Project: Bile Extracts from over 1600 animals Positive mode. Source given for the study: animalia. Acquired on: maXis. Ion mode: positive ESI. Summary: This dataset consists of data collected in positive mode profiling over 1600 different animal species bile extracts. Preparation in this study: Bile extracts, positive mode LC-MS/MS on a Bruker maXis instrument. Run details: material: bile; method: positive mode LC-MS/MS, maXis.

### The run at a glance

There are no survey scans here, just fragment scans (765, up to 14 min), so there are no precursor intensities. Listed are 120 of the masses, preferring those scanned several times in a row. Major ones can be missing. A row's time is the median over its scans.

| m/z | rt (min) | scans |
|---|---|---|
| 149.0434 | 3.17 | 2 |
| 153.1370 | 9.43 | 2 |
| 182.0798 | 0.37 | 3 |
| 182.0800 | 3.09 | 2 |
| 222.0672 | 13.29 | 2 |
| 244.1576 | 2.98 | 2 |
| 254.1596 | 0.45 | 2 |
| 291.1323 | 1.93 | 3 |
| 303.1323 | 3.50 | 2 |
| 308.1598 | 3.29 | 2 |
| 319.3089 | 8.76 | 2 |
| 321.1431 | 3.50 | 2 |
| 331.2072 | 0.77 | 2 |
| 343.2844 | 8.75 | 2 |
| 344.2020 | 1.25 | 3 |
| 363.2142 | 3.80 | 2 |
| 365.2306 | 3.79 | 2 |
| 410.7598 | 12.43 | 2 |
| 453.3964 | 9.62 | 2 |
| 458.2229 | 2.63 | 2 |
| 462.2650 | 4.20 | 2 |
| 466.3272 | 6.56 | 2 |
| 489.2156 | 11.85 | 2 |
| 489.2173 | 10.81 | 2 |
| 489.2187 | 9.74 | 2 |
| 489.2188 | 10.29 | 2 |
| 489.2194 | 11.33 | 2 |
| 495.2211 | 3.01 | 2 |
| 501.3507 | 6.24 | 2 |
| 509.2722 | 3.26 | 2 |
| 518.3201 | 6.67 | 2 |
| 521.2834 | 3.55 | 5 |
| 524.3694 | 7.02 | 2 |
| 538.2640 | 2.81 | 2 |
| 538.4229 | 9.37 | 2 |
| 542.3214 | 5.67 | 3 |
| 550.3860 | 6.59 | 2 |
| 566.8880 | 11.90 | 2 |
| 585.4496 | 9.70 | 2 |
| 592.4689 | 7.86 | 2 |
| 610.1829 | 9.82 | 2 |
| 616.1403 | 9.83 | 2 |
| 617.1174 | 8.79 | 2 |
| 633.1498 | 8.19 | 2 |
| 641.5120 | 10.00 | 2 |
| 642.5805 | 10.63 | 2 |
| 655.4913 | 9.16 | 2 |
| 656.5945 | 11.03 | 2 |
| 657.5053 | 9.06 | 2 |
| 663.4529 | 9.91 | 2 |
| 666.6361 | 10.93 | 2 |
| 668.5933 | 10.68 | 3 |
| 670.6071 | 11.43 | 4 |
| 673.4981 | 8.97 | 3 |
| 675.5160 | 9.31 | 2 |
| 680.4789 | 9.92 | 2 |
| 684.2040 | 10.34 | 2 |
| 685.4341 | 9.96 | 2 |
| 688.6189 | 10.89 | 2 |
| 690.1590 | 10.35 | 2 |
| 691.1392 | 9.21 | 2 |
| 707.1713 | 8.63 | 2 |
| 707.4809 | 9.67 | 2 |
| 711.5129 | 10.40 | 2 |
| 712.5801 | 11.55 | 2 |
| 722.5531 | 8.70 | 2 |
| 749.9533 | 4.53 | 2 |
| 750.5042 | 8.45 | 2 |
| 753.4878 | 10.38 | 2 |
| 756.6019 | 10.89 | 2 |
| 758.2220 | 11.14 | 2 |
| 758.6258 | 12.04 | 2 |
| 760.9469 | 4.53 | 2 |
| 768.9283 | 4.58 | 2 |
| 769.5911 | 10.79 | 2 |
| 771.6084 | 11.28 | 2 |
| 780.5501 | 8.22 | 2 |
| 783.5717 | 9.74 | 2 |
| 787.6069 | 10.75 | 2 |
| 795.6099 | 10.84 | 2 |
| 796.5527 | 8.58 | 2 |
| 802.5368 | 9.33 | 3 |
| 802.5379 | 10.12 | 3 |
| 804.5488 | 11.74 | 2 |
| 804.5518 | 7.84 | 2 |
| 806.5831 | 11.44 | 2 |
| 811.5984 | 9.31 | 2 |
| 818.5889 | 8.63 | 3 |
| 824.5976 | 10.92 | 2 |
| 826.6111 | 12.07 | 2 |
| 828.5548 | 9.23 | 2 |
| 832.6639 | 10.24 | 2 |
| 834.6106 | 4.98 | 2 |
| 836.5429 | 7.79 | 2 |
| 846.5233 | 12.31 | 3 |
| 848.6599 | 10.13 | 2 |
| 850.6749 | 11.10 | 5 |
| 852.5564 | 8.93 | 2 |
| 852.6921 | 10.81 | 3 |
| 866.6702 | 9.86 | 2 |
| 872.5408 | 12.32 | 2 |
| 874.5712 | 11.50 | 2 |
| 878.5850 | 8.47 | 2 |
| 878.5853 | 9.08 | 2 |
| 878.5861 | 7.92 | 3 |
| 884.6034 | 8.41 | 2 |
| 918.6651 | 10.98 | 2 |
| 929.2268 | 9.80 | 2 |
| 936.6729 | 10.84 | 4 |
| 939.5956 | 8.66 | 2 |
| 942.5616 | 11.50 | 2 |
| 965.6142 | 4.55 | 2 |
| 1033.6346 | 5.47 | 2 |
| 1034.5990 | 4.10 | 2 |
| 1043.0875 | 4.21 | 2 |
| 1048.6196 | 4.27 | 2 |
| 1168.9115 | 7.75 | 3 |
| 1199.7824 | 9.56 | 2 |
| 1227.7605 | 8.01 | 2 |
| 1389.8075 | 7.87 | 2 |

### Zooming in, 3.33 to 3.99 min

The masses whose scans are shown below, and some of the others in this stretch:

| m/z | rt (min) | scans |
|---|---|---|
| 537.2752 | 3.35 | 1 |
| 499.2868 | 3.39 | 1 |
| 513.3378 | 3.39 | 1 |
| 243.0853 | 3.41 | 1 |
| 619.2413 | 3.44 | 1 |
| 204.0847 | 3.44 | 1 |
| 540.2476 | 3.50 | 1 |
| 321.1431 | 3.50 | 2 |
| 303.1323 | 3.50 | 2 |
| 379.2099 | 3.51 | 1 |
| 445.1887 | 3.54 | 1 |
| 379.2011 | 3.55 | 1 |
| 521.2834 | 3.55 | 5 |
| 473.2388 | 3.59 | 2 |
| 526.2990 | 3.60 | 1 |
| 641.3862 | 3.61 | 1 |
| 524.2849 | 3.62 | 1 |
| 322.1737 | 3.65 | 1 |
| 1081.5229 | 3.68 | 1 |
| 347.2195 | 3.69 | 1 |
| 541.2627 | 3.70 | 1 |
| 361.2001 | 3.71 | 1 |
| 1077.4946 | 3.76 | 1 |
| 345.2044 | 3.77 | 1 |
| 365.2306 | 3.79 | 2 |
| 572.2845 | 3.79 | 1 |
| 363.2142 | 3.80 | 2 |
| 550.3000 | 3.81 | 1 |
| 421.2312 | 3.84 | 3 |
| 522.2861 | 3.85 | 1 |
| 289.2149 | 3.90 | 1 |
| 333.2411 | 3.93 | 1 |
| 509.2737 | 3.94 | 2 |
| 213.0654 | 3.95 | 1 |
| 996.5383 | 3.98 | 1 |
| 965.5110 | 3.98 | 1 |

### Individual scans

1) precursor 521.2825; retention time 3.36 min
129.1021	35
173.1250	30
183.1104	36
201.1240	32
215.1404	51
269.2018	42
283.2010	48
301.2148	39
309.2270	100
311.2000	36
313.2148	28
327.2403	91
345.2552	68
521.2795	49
[M+H]+ of C27H40N2O8; a weak lead is stanozolol 3' O glucuronide, CC12Cc3c(OC4OC(C(=O)O)C(O)C(O)C4O)n[nH]c3CC1CCC1C2CCC2(C)C1CCC2(C)O or something close to it. A better scan would help confirm this. Estimated probability 0.56.
Fragment ions:
- 521.2795 C27H41N2O8+ precursor
- 345.2552 C26H33+
- 327.2403 C21H31N2O+
- 313.2148 C21H29O2+
- 311.2000 C21H27O2+
- 309.2270 C15H33O6+
- 301.2148 C20H29O2+
- 269.2018 C18H25N2+
- 215.1404 C15H19O+
- 183.1104 C9H15N2O2+
- 129.1021 C6H13N2O+

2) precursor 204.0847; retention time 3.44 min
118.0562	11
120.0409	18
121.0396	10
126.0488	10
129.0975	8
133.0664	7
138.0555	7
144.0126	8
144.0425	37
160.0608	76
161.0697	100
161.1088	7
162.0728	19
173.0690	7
Ion formula probably C8H14NO5+. A better scan would help confirm this.

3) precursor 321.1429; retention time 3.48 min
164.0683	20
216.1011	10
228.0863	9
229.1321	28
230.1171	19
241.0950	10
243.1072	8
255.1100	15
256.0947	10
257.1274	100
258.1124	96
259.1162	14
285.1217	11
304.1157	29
C16H21N2O5+; most likely C16H20N2O5 as [M+H]+. No structure assigned. Estimated probability 0.79.
Fragment ions:
- 304.1157 C16H18NO5+
- 285.1217 C16H17N2O3+
- 258.1124 C15H16NO3+
- 257.1274 C15H17N2O2+
- 256.0947 C15H14NO3+
- 255.1100 C15H15N2O2+
- 241.0950 C14H13N2O2+
- 230.1171 C14H16NO2+
- 229.1321 C14H17N2O+
- 228.0863 C10H14NO5+
- 216.1011 C13H14NO2+
- 164.0683 C9H10NO2+

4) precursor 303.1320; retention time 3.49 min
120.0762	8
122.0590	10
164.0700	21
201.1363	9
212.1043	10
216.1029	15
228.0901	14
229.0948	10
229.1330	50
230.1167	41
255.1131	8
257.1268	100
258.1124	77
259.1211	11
Appears at about the same time as scan 3, and together they fit one molecule, C16H20N2O5, as [M+H]+ there and [M+H-H2O]+ here. That would make the ion C16H19N2O4+.
Fragment ions:
- 258.1124 C15H16NO3+
- 257.1268 C15H17N2O2+
- 255.1131 C15H15N2O2+
- 230.1167 C14H16NO2+
- 229.1330 C14H17N2O+
- 229.0948 C13H13N2O2+
- 212.1043 C14H14NO+
- 201.1363 C13H17N2+
- 164.0700 C9H10NO2+
- 122.0590 C7H8NO+

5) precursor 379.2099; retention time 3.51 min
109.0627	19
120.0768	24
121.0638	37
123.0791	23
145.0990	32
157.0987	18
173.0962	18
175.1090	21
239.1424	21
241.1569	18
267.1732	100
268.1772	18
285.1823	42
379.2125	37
[M+H]+ of C21H30O6. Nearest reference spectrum 18-hydroxycortisol, CC12CCC(=O)C=C1CCC1C2C(O)CC2(CO)C1CCC2(O)C(=O)CO; the fit is partial, so an isomer is as likely.
Fragment ions:
- 379.2125 C21H31O6+ precursor
- 285.1823 C19H25O2+
- 267.1732 C19H23O+
- 241.1569 C17H21O+
- 175.1090 C12H15O+
- 173.0962 C12H13O+
- 157.0987 C12H13+
- 145.0990 C11H13+
- 123.0791 C8H11O+
- 121.0638 C8H9O+
- 109.0627 C7H9O+

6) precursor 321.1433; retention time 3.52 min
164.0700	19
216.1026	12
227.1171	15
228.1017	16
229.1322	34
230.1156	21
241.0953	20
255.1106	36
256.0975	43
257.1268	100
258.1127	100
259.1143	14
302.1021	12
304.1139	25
C16H21N2O5+; most likely C16H20N2O5 as [M+H]+. No structure assigned. Estimated probability 0.77.
Fragment ions:
- 304.1139 C16H18NO5+
- 258.1127 C15H16NO3+
- 257.1268 C15H17N2O2+
- 256.0975 C15H14NO3+
- 255.1106 C15H15N2O2+
- 241.0953 C14H13N2O2+
- 230.1156 C14H16NO2+
- 229.1322 C14H17N2O+
- 228.1017 C14H14NO2+
- 227.1171 C14H15N2O+
- 164.0700 C9H10NO2+

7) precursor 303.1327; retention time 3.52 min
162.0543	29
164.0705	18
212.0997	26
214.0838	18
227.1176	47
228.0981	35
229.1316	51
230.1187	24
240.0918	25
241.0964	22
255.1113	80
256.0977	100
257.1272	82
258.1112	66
Elutes with scan 3, and the two masses fit one molecule, C16H20N2O5, as [M+H]+ there and [M+H-H2O]+ here. So this ion is probably C16H19N2O4+.
Fragment ions:
- 258.1112 C15H16NO3+
- 257.1272 C15H17N2O2+
- 255.1113 C15H15N2O2+
- 241.0964 C14H13N2O2+
- 229.1316 C14H17N2O+
- 227.1176 C14H15N2O+
- 214.0838 C13H12NO2+
- 164.0705 C9H10NO2+
- 162.0543 C9H8NO2+

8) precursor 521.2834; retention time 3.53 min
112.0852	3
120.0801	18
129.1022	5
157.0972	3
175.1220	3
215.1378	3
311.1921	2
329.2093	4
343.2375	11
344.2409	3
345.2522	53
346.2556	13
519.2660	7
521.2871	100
[M+H]+ of C27H40N2O8; a weak lead is stanozolol 3' O glucuronide, CC12Cc3c(OC4OC(C(=O)O)C(O)C(O)C4O)n[nH]c3CC1CCC1C2CCC2(C)C1CCC2(C)O or something close to it. Estimated probability 0.59.
Fragment ions:
- 521.2871 C27H41N2O8+ precursor
- 345.2522 C21H33N2O2+
- 329.2093 C21H29O3+
- 215.1378 C10H19N2O3+
- 175.1220 C11H15N2+
- 157.0972 C7H13N2O2+
- 129.1022 C6H13N2O+
- 120.0801 C8H10N+

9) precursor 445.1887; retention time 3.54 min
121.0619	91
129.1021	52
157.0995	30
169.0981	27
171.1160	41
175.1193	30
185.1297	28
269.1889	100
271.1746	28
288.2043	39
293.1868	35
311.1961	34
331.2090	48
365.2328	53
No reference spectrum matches. Formula candidates: C22H29N4O4S+, score 0.17. Mass differences fit SO3 to 365.2328. By mass alone: 171.1160 C13H15+.

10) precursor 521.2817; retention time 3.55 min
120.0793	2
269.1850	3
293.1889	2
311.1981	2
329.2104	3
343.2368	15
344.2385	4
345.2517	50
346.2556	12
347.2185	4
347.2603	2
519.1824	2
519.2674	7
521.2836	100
[M+H]+ of C27H40N2O8; a weak lead is stanozolol 3' O glucuronide, CC12Cc3c(OC4OC(C(=O)O)C(O)C(O)C4O)n[nH]c3CC1CCC1C2CCC2(C)C1CCC2(C)O or something close to it. Estimated probability 0.60.
Fragment ions:
- 521.2836 C27H41N2O8+ precursor
- 345.2517 C21H33N2O2+
- 329.2104 C21H29O3+
- 311.1981 C21H27O2+
- 293.1889 C21H25O+
- 269.1850 C14H25N2O3+
- 120.0793 C8H10N+

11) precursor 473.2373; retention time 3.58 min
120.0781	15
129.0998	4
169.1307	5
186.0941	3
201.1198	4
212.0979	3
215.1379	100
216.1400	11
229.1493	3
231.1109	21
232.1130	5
Ion formula C24H33N4O6+; adduct and structure open. Estimated probability 0.93.
Fragment ions:
- 231.1109 C13H15N2O2+
- 215.1379 C10H19N2O3+

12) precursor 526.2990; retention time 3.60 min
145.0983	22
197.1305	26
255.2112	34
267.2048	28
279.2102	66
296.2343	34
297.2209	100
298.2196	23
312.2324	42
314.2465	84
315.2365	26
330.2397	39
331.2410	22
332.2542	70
Ion formula probably C27H44NO9+. Estimated probability 0.54.
Fragment ions:
- 332.2542 C21H34NO2+
- 331.2410 C25H31+
- 330.2397 C21H32NO2+
- 314.2465 C21H32NO+
- 312.2324 C21H30NO+
- 297.2209 C21H29O+
- 296.2343 C21H30N+
- 279.2102 C21H27+
- 255.2112 C19H27+
- 197.1305 C15H17+

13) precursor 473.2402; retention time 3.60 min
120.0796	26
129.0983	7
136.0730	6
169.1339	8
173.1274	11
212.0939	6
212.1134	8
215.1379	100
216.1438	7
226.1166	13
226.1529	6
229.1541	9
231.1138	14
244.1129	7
C24H33N4O6+; most likely C24H32N4O6 as [M+H]+. No structure assigned. A better scan would help confirm this. Estimated probability 0.86.
Possible structures for C24H32N4O6 [M+H]+ (probability):
- 14% CC(C)C(NC(=O)C1CCCN1C(=O)C(Cc1ccccc1)NC(=O)C1CCC(=O)N1)C(=O)O (in silico)
- 86% something else
Fragment ions:
- 231.1138 C18H15+
- 229.1541 C11H21N2O3+
- 226.1529 C11H20N3O2+
- 226.1166 C10H16N3O3+
- 215.1379 C10H19N2O3+
- 173.1274 C8H17N2O2+
- 169.1339 C9H17N2O+
- 120.0796 C8H10N+

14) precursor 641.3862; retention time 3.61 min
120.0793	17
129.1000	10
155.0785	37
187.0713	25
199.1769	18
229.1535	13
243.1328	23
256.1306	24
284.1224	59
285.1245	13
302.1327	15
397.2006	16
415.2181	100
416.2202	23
C30H53N6O9+; most likely C30H52N6O9 as [M+H]+. No structure assigned. Estimated probability 0.90.
Fragment ions:
- 415.2181 C18H31N4O7+
- 397.2006 C13H29N6O8+
- 302.1327 C12H20N3O6+
- 284.1224 C12H18N3O5+
- 256.1306 C16H18NO2+
- 229.1535 C11H21N2O3+
- 120.0793 C8H10N+

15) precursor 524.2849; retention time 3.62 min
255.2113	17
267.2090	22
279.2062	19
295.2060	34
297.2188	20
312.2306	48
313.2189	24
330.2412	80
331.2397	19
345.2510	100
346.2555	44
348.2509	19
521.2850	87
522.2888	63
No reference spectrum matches. No formula scored well. Mass differences fit C6H8O6 to 348.2509.

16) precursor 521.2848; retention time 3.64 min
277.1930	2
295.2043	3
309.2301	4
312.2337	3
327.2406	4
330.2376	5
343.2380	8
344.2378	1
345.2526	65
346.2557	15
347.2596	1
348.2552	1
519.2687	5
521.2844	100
Likely stanozolol 3' O glucuronide, CC12Cc3c(OC4OC(C(=O)O)C(O)C(O)C4O)n[nH]c3CC1CCC1C2CCC2(C)C1CCC2(C)O or a close isomer (C27H40N2O8, [M+H]+). Estimated probability 0.78.
Fragment ions:
- 521.2844 C27H41N2O8+ precursor
- 345.2526 C21H33N2O2+
- 327.2406 C21H31N2O+
- 309.2301 C21H29N2+
- 295.2043 C21H27O+

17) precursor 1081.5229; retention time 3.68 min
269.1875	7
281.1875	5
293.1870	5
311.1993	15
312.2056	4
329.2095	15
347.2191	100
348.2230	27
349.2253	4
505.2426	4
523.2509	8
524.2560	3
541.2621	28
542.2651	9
Ion formula probably C52H86N2NaO16S2+. Estimated probability 0.88. Class: Steroids and steroid derivatives. This ion alone may not settle the call.

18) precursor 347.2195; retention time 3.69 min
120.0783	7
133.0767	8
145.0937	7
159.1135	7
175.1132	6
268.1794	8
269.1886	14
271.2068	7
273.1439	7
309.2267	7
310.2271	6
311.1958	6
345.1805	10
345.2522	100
Ion formula probably C21H31O4+. Much of the strong signal is not assigned to this ion.

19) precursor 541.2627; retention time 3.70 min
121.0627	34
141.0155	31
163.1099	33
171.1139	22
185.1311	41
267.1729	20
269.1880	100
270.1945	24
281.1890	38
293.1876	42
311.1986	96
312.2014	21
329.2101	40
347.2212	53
C27H41O11+; most likely C27H40O11 as [M+H]+. No structure assigned. Estimated probability 0.92. Class: Steroids and steroid derivatives.
Fragment ions:
- 347.2212 C21H31O4+
- 329.2101 C21H29O3+
- 311.1986 C21H27O2+
- 293.1876 C21H25O+
- 281.1890 C20H25O+
- 269.1880 C19H25O+
- 267.1729 C19H23O+
- 185.1311 C14H17+
- 163.1099 C11H15O+
- 121.0627 C8H9O+

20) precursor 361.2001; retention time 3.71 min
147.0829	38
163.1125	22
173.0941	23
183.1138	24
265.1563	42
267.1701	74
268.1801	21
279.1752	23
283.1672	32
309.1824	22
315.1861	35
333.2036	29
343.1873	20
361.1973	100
[M+H]+ of C21H28O5; best candidate, uncertain: Cortisone, CC12CCC(=O)C=C1CCC1C2C(=O)CC2(C)C1CCC2(O)C(=O)CO. Estimated probability 0.64.
Possible structures for C21H28O5 [M+H]+ (probability):
- 64% Cortisone, CC12CCC(=O)C=C1CCC1C2C(=O)CC2(C)C1CCC2(O)C(=O)CO
- 7% CC12C3=CCC(=O)C1OC1CC4(C)C(CCC4(O)C(=O)CO)C(CC3)C12
- 29% something else
Fragment ions:
- 361.1973 C21H29O5+ precursor
- 343.1873 C21H27O4+
- 333.2036 C20H29O4+
- 283.1672 C19H23O2+
- 267.1701 C19H23O+
- 265.1563 C19H21O+
- 183.1138 C14H15+
- 173.0941 C12H13O+

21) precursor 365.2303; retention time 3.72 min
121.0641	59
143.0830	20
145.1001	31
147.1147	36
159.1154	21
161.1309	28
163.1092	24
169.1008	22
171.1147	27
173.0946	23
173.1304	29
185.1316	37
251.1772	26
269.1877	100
Ion formula C21H33O5+; adduct and structure open. Estimated probability 1.00. Class: Steroids and steroid derivatives.
Fragment ions:
- 269.1877 C19H25O+
- 251.1772 C19H23+
- 185.1316 C14H17+
- 173.1304 C13H17+
- 173.0946 C12H13O+
- 171.1147 C13H15+
- 169.1008 C13H13+
- 163.1092 C11H15O+
- 161.1309 C12H17+
- 159.1154 C12H15+
- 147.1147 C11H15+
- 145.1001 C11H13+
- 143.0830 C11H11+
- 121.0641 C8H9O+

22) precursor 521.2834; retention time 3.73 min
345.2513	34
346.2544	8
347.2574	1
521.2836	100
Likely stanozolol 3' O glucuronide, CC12Cc3c(OC4OC(C(=O)O)C(O)C(O)C4O)n[nH]c3CC1CCC1C2CCC2(C)C1CCC2(C)O or a close isomer (C27H40N2O8, [M+H]+). Estimated probability 0.78. Class: Steroids and steroid derivatives.
Fragment ions:
- 521.2836 C27H41N2O8+ precursor
- 345.2513 C21H33N2O2+

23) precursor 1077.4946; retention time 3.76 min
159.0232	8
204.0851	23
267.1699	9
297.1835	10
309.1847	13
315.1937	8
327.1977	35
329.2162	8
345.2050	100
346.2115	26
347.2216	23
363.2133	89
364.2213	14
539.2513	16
C54H77O22+; most likely C27H38O11 as [2M+H]+. No structure assigned. This ion alone may not settle the call. Estimated probability 0.74.
Fragment ions:
- 363.2133 C21H31O5+
- 347.2216 C21H31O4+
- 345.2050 C21H29O4+
- 327.1977 C14H31O8+
- 315.1937 C20H27O3+
- 309.1847 C21H25O2+
- 297.1835 C20H25O2+

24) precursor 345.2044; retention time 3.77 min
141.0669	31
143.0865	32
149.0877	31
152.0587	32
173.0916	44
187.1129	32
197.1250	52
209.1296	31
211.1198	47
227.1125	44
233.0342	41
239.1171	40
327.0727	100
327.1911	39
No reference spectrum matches. No formula scored well. Mass differences fit H2O to 327.1911.

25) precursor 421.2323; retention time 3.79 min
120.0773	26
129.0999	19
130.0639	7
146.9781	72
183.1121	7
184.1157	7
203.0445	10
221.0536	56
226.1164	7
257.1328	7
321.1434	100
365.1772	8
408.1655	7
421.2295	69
[M+Na]+ of C18H39O7P; best candidate, uncertain: Tri(butoxyethyl)phosphate, CCCCOCCOP(=O)(OCCOCCCC)OCCOCCCC. Estimated probability 0.58.
Possible structures for C18H39O7P [M+Na]+ (probability):
- 63% Tri(butoxyethyl)phosphate, CCCCOCCOP(=O)(OCCOCCCC)OCCOCCCC
- 37% something else
Fragment ions:
- 421.2295 C18H39NaO7P+ precursor
- 321.1434 C12H27NaO6P+
- 221.0536 C6H15NaO5P+

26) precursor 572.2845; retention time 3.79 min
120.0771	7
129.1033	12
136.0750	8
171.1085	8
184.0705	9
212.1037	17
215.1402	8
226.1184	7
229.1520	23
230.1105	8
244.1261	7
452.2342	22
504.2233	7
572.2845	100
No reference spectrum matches. No formula scored well. Mass differences fit C5H8 to 504.2233.

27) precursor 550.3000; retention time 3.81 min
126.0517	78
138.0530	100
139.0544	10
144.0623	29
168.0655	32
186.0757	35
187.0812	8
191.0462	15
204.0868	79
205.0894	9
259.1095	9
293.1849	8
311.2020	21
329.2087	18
Ion formula probably C29H44NO9+. Estimated probability 0.55.
Fragment ions:
- 329.2087 C21H29O3+
- 311.2020 C14H31O7+
- 259.1095 C19H15O+
- 204.0868 C8H14NO5+
- 186.0757 C8H12NO4+
- 168.0655 C8H10NO3+
- 138.0530 C7H8NO2+

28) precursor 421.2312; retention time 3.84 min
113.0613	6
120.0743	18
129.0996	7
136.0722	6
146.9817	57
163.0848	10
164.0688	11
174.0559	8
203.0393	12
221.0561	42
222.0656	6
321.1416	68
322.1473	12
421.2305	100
[M+Na]+ of C18H39O7P; best candidate, uncertain: Tri(butoxyethyl)phosphate, CCCCOCCOP(=O)(OCCOCCCC)OCCOCCCC. Estimated probability 0.58. Class: Organic phosphoric acids and derivatives.
Possible structures for C18H39O7P [M+Na]+ (probability):
- 63% Tri(butoxyethyl)phosphate, CCCCOCCOP(=O)(OCCOCCCC)OCCOCCCC
- 37% something else
Fragment ions:
- 421.2305 C18H39NaO7P+ precursor
- 321.1416 C12H27NaO6P+

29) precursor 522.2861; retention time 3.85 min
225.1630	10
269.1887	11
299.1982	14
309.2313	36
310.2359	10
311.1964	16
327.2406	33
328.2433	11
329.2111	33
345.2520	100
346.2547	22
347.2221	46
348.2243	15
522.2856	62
Ion formula probably C26H45NNaO6S+. This ion alone may not settle the call. Estimated probability 0.57.

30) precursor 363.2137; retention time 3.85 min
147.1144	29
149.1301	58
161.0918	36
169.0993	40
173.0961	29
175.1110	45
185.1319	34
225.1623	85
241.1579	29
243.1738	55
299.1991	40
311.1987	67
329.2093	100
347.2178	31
C21H31O5+; most likely C21H30O5 as [M+H]+. No structure assigned. Estimated probability 0.83.
Possible structures for C21H30O5 [M+H]+ (probability):
- 8% Hydrocortisone, CC12CCC(=O)C=C1CCC1C2C(O)CC2(C)C1CCC2(O)C(=O)CO
- 5% 17,19,21-Trihydroxypregn-4-ene-3,20-dione, CC12CCC3C(CCC4=CC(=O)CCC43CO)C1CCC2(O)C(=O)CO
- 3% 5beta-Dihydroaldosterone, CC12CCC(=O)CC1CCC1C2C(O)CC2(C=O)C(C(=O)CO)CCC12
- 84% something else
Fragment ions:
- 299.1991 C20H27O2+
- 243.1738 C17H23O+
- 241.1579 C17H21O+
- 225.1623 C17H21+
- 185.1319 C14H17+
- 175.1110 C12H15O+
- 173.0961 C12H13O+
- 169.0993 C13H13+
- 149.1301 C11H17+
- 147.1144 C11H15+

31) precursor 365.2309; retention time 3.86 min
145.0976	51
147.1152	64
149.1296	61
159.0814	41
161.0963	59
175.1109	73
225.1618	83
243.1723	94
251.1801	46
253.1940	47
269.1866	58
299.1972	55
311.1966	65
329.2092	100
[M+H]+ of C21H32O5; a weak lead is Tetrahydrocortisone, CC12CCC(O)CC1CCC1C2C(=O)CC2(C)C1CCC2(O)C(=O)CO or something close to it. Estimated probability 0.58. Class: Steroids and steroid derivatives.
Possible structures for C21H32O5 [M+H]+ (probability):
- 33% Tetrahydrocortisone, CC12CCC(O)CC1CCC1C2C(=O)CC2(C)C1CCC2(O)C(=O)CO
- 13% 3a,11b,21-Trihydroxy-20-oxo-5b-pregnan-18-al, CC12CCC(O)CC1CCC1C2C(O)CC2(C=O)C(C(=O)CO)CCC12
- 10% CC12C(=O)CC(O)CC1CCC1C2CCC2(C)C1CCC2(O)C(=O)CO
- 44% something else
Fragment ions:
- 329.2092 C21H29O3+
- 311.1966 C21H27O2+
- 299.1972 C20H27O2+
- 269.1866 C19H25O+
- 253.1940 C19H25+
- 251.1801 C19H23+
- 243.1723 C17H23O+
- 175.1109 C12H15O+
- 161.0963 C11H13O+
- 147.1152 C11H15+

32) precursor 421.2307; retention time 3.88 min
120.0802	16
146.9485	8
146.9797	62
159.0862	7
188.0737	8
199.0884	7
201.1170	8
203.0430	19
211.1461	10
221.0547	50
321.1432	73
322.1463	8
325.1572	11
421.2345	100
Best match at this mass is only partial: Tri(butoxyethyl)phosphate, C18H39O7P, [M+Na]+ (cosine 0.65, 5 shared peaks). No formula scored well. By mass alone: 120.0802 C8H10N+. Possible markers: 120.0802 (phenylalanine immonium).

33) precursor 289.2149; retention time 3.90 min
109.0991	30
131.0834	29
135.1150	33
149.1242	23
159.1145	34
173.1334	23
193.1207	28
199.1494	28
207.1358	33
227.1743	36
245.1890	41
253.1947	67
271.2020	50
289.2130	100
Ion formula C19H29O2+; adduct and structure open. Estimated probability 0.99.
Fragment ions:
- 289.2130 C19H29O2+ precursor
- 271.2020 C19H27O+
- 253.1947 C19H25+
- 245.1890 C17H25O+
- 207.1358 C13H19O2+
- 193.1207 C12H17O2+
- 159.1145 C12H15+
- 135.1150 C10H15+
- 131.0834 C10H11+
- 109.0991 C8H13+

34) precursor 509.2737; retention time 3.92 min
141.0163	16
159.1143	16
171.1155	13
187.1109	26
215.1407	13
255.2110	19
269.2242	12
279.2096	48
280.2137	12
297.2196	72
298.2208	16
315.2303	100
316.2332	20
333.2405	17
Ion formula probably C27H41O9+. A better scan would help confirm this. Estimated probability 0.76.
Fragment ions:
- 333.2405 C21H33O3+
- 315.2303 C21H31O2+
- 297.2196 C21H29O+
- 279.2096 C21H27+
- 269.2242 C20H29+
- 255.2110 C19H27+
- 215.1407 C15H19O+
- 187.1109 C13H15O+
- 171.1155 C13H15+
- 159.1143 C12H15+
- 141.0163 C6H5O4+

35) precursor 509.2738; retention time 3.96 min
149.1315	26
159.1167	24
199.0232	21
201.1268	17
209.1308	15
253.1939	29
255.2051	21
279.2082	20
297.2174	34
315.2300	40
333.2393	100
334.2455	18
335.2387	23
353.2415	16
Ion formula probably C27H41O9+. Estimated probability 0.78.
Fragment ions:
- 335.2387 C17H35O6+
- 333.2393 C21H33O3+
- 315.2300 C21H31O2+
- 297.2174 C21H29O+
- 279.2082 C21H27+
- 253.1939 C19H25+
- 209.1308 C16H17+
- 201.1268 C14H17O+
- 199.0232 C8H7O6+
- 159.1167 C12H15+
- 149.1315 C11H17+

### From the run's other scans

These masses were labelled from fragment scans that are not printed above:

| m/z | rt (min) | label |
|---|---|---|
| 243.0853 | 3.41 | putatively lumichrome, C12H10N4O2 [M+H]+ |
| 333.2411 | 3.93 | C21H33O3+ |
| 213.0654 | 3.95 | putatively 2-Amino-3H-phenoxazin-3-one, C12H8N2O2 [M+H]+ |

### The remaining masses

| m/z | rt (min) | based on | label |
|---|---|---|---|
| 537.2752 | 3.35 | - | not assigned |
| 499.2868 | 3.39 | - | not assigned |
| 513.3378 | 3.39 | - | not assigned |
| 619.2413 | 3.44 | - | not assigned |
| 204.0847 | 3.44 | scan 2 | tentatively C8H14NO5+ |
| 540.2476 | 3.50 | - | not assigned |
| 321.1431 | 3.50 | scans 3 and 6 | probably C16H20N2O5 [M+H]+ |
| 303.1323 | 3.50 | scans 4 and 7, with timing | probably [M+H-H2O]+ of the molecule that gives 321.1431 (C16H20N2O5) |
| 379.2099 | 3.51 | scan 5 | tentatively 18-hydroxycortisol or an isomer, C21H30O6 [M+H]+ |
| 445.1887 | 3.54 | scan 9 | not assigned |
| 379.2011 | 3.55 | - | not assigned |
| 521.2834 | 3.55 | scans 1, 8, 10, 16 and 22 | likely stanozolol 3' O glucuronide or an isomer, C27H40N2O8 [M+H]+ |
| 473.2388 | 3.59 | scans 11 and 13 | probably C24H32N4O6 [M+H]+ |
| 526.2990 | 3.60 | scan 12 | tentatively C27H44NO9+ |
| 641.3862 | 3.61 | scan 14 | probably C30H52N6O9 [M+H]+ |
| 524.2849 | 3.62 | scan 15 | not assigned |
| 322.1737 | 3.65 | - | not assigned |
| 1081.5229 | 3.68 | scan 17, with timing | tentatively C52H86N2NaO16S2+, though it may just be [2M+H]+ of the molecule that gives 541.2627 (C27H40O11) |
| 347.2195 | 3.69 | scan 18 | tentatively C21H31O4+ (the spectrum may be mixed) |
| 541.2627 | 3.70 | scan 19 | probably C27H40O11 [M+H]+ |
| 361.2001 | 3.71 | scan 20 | tentatively Cortisone, C21H28O5 [M+H]+ |
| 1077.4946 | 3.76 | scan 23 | probably C27H38O11 [2M+H]+ |
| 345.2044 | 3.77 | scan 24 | not assigned |
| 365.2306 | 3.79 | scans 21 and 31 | tentatively Tetrahydrocortisone or an isomer, C21H32O5 [M+H]+ |
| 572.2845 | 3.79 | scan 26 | not assigned |
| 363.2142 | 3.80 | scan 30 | probably C21H30O5 [M+H]+ |
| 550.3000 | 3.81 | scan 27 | tentatively C29H44NO9+ |
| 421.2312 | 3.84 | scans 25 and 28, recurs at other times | tentatively Tri(butoxyethyl)phosphate, C18H39O7P [M+Na]+, usually a lab contaminant (perhaps background, or a peak's tail) |
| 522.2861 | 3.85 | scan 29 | tentatively C26H45NNaO6S+ |
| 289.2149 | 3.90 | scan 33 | C19H29O2+ |
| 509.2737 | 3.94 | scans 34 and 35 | tentatively C27H41O9+ |
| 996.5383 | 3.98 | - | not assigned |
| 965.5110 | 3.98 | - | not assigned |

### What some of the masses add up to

- At 3.50 min, 2 masses probably come from one molecule, C16H20N2O5: 321.1431 [M+H]+ and 303.1323 [M+H-H2O]+.